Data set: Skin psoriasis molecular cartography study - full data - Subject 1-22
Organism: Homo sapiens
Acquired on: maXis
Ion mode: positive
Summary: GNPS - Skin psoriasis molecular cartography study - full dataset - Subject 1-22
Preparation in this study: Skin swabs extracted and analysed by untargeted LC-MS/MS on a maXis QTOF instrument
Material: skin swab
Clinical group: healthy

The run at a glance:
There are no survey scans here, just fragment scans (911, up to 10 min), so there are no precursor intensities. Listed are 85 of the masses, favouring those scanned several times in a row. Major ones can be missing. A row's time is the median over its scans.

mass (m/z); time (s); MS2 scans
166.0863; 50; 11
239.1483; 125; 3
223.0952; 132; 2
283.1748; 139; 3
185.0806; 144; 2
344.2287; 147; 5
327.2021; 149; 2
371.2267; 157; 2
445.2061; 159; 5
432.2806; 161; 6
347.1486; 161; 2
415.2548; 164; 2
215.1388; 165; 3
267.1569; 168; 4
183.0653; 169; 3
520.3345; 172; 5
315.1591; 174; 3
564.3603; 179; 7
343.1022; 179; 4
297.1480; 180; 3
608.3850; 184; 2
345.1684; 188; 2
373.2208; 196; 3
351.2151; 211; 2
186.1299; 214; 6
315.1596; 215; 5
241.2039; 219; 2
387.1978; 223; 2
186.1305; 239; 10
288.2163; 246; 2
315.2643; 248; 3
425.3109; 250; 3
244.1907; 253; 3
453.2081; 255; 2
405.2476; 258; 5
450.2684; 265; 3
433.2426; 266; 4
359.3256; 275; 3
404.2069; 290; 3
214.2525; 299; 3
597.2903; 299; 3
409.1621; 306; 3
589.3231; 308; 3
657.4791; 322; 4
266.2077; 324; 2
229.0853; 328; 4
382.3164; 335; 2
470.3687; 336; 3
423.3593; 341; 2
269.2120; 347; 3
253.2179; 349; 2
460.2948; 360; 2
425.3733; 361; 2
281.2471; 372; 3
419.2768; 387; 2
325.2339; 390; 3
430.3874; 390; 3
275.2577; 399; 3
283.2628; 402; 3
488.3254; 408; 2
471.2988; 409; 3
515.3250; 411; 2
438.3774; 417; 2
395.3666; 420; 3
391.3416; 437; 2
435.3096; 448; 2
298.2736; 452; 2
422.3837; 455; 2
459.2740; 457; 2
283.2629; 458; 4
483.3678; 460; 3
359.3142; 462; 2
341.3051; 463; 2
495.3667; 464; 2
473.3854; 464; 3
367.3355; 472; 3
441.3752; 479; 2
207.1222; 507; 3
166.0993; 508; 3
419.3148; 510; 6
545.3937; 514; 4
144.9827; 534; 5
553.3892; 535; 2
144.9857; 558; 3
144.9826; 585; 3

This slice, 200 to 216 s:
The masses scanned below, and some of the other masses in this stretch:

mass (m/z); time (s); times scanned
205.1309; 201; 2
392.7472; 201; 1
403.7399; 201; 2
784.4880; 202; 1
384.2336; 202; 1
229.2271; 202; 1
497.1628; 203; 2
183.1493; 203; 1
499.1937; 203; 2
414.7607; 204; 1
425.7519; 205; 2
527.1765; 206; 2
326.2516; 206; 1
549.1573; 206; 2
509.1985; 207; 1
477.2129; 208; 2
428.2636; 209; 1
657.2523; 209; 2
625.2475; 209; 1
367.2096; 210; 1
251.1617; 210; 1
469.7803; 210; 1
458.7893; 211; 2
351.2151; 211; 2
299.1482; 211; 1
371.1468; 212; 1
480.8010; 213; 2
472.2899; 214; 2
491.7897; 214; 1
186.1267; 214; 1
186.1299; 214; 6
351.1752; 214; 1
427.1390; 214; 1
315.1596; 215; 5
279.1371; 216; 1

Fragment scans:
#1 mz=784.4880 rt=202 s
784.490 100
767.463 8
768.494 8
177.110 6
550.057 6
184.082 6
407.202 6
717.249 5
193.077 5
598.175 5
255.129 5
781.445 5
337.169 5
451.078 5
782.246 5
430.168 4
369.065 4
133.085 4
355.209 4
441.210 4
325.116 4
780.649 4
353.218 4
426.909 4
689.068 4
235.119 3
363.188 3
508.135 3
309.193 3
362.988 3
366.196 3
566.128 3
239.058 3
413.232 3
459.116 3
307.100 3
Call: Best ion formula, uncertain: C34H74NO18+. This scan alone may not settle the call.

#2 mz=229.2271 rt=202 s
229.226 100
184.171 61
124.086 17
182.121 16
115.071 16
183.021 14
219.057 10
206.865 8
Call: The ion is C13H29N2O+. This scan alone may not settle the call.

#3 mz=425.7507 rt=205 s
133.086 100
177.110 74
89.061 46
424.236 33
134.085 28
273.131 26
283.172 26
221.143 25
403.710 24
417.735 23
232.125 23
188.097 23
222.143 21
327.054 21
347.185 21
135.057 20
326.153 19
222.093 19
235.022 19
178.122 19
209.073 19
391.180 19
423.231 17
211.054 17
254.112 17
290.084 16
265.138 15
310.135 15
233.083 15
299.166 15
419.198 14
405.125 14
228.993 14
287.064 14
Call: Small ions: 133.086 C6H13O3+, 89.061 C4H9O2+. No formula scored well. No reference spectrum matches.

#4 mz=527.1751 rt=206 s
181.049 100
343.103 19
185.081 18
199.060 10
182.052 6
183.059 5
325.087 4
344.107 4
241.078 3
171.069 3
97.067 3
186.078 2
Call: [M+H]+ of C24H30O13; a weak lead is COc1cc(C(=O)OCC2OC(Oc3cc(OC)c(OC)c(OC)c3)C(O)C(O)C2O)cc(OC)c1O or something close to it. (p = 0.52).
Ranked candidates for C24H30O13 [M+H]+:
  COc1cc(C(=O)OCC2OC(Oc3cc(OC)c(OC)c(OC)c3)C(O)C(O)C2O)cc(OC)c1O 0.12
  COc1cc(OC)c(OC2OC(COC(=O)c3cc(OC)c(O)c(OC)c3)C(O)C(O)C2O)c(OC)c1 (in silico) 0.04
  other 0.84
Peak assignments:
  181.049: C9H9O4+
  185.081: C9H13O4+
  199.060: C9H11O5+
  343.103: C15H19O9+

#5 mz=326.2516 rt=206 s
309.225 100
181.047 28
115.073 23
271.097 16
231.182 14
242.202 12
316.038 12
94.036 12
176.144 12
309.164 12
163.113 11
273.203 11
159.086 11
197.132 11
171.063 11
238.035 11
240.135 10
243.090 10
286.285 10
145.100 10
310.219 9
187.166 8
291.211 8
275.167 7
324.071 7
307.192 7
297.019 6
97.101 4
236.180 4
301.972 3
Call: Best ion formula, uncertain: C15H36NO6+. This scan alone may not settle the call.

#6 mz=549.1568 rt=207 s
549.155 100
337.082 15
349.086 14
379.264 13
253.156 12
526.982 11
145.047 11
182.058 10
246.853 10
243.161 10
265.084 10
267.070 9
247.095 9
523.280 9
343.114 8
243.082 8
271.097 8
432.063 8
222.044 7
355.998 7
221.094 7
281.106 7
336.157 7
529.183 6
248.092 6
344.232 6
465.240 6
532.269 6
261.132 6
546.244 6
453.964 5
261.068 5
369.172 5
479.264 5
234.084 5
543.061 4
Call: Appears at about the same time as scan 4, and together they fit one molecule, C24H30O13, as [M+H]+ there and [M+Na]+ here. So this ion is probably C24H30NaO13+.
Peak assignments:
  145.047: C4H10NaO4+
  182.058: C9H10O4+•
  243.082: C9H16NaO6+
  253.156: C16H22NaO+
  271.097: C16H15O4+
  336.157: C18H24O6+•
  343.114: C17H20NaO6+
  355.998: C11H9NaO12+•
  369.172: C22H25O5+
  432.063: C18H17NaO11+•
  549.155: C24H30NaO13+ precursor

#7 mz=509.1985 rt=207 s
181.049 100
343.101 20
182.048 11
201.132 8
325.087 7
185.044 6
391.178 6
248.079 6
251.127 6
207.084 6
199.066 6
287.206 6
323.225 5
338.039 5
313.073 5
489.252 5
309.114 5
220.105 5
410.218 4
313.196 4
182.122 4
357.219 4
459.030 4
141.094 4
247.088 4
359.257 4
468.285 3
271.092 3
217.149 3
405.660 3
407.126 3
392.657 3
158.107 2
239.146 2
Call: Best ion formula, uncertain: C25H33O11+. This scan alone may not settle the call. (p = 0.75).
Peak assignments:
  181.049: C9H9O4+
  185.044: C8H9O5+
  251.127: C14H19O4+
  343.101: C15H19O9+

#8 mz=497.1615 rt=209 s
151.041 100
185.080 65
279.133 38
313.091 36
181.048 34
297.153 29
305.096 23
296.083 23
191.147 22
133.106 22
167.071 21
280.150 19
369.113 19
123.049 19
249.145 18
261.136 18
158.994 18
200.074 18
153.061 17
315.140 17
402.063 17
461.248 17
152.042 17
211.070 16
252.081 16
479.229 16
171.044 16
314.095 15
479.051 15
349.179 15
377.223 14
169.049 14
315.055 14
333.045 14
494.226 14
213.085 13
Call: Best ion formula, uncertain: C23H29O12+. This scan alone may not settle the call. Some main peaks are unassigned, so the spectrum may be mixed.

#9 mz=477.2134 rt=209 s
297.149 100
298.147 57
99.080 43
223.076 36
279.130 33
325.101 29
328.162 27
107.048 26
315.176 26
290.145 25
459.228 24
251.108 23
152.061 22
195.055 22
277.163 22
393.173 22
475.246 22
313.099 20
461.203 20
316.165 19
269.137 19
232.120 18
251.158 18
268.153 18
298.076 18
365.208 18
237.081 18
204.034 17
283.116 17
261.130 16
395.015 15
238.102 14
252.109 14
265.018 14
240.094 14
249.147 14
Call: Best ion formula, uncertain: C25H33O9+. This scan alone may not settle the call. Some main peaks are unassigned, so the spectrum may be mixed.

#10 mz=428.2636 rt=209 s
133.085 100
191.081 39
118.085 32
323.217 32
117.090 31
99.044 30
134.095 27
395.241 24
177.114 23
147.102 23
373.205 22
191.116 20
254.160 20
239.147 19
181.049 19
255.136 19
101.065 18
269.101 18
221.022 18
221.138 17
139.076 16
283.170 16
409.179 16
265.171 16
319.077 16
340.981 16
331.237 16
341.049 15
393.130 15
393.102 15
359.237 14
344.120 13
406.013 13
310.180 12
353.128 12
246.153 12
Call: Best ion formula, uncertain: C22H38NO7+. This scan alone may not settle the call.

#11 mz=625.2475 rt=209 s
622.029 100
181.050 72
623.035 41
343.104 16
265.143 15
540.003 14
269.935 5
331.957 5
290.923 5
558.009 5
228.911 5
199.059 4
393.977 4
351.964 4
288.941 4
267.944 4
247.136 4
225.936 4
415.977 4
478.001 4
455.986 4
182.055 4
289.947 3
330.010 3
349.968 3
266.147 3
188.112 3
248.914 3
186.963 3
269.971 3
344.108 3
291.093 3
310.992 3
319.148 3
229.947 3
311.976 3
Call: Best ion formula, uncertain: C30H41O14+. Some main peaks are unassigned, so the spectrum may be mixed.

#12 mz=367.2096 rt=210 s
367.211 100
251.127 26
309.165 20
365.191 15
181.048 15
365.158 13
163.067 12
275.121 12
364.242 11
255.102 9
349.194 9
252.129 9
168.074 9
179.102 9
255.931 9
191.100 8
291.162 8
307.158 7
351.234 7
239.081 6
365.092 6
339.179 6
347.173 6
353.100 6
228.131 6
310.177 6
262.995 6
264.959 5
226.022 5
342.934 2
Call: Best ion formula, uncertain: C18H32NaO6+. This scan alone may not settle the call.

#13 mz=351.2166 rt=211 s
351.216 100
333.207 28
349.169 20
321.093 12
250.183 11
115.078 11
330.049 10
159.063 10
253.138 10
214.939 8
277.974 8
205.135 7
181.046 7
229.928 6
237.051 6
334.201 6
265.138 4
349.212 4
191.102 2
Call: Best ion formula, uncertain: C20H31O5+.

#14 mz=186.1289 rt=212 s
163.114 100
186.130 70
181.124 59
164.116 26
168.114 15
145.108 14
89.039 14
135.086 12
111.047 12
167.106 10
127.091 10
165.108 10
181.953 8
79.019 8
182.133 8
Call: Small ions: 89.039 C7H5+. No formula scored well. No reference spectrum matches.

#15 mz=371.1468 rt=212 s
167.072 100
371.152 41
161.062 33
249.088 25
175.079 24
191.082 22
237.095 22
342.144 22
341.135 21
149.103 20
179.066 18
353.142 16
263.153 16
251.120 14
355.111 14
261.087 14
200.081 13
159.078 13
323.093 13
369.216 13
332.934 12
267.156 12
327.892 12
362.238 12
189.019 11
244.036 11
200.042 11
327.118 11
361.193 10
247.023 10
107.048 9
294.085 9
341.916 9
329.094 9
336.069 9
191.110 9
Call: Best ion formula, uncertain: C19H24NaO6+.

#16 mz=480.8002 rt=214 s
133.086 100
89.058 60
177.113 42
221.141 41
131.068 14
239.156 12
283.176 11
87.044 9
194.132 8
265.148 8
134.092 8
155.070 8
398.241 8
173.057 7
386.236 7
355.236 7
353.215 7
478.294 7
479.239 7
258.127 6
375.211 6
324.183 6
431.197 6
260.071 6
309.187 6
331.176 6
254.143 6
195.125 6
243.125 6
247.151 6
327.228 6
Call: Small ions: 89.058 C4H9O2+, 87.044 C4H7O2+. No formula scored well. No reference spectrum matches.

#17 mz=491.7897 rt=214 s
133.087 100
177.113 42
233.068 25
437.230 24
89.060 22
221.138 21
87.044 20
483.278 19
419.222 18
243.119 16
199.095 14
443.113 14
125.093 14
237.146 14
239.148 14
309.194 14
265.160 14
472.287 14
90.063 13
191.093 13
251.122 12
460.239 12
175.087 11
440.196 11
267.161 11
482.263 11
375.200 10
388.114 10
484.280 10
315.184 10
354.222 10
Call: Small ions: 89.060 C4H9O2+, 87.044 C4H7O2+. No formula scored well. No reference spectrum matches.

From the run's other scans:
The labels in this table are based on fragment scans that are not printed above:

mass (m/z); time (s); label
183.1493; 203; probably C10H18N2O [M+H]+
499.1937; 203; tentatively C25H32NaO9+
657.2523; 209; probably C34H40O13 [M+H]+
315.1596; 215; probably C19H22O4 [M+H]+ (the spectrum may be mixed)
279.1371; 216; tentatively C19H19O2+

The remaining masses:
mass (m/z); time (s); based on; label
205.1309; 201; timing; probably [M+Na]+ of the molecule that gives 183.1493 (C10H18N2O)
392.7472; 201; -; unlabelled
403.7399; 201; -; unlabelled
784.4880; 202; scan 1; tentatively C34H74NO18+, in a PEG-type series, so probably a contaminant
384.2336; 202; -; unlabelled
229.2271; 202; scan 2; probably C13H29N2O+
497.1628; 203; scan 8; tentatively C23H29O12+ (the spectrum may be mixed)
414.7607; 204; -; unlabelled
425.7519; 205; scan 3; unlabelled
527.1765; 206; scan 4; tentatively COc1cc(C(=O)OCC2OC(Oc3cc(OC)c(OC)c(OC)c3)C(O)C(O)C2O)cc(OC)c1O or an isomer, C24H30O13 [M+H]+
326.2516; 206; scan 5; tentatively C15H36NO6+
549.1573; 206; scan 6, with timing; probably [M+Na]+ of the molecule that gives 527.1765 (C24H30O13)
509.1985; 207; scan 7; tentatively C25H33O11+
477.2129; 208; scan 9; tentatively C25H33O9+ (the spectrum may be mixed)
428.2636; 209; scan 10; tentatively C22H38NO7+
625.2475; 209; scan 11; tentatively C30H41O14+ (the spectrum may be mixed)
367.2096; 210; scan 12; tentatively C18H32NaO6+
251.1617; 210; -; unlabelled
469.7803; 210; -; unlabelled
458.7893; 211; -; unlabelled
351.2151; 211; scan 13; tentatively C20H31O5+
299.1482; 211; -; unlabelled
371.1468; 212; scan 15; tentatively C19H24NaO6+
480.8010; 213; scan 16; unlabelled
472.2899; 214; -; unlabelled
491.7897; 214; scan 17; unlabelled
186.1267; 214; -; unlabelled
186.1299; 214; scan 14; unlabelled
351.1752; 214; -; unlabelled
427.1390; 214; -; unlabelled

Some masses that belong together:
- At 203 s, 2 masses probably come from one molecule, C10H18N2O: 183.1493 [M+H]+ and 205.1309 [M+Na]+.
- At 206 s, 2 masses probably come from one molecule, tentatively COc1cc(C(=O)OCC2OC(Oc3cc(OC)c(OC)c(OC)c3)C(O)C(O)C2O)cc(OC)c1O or an isomer (C24H30O13): 527.1765 [M+H]+ and 549.1573 [M+Na]+.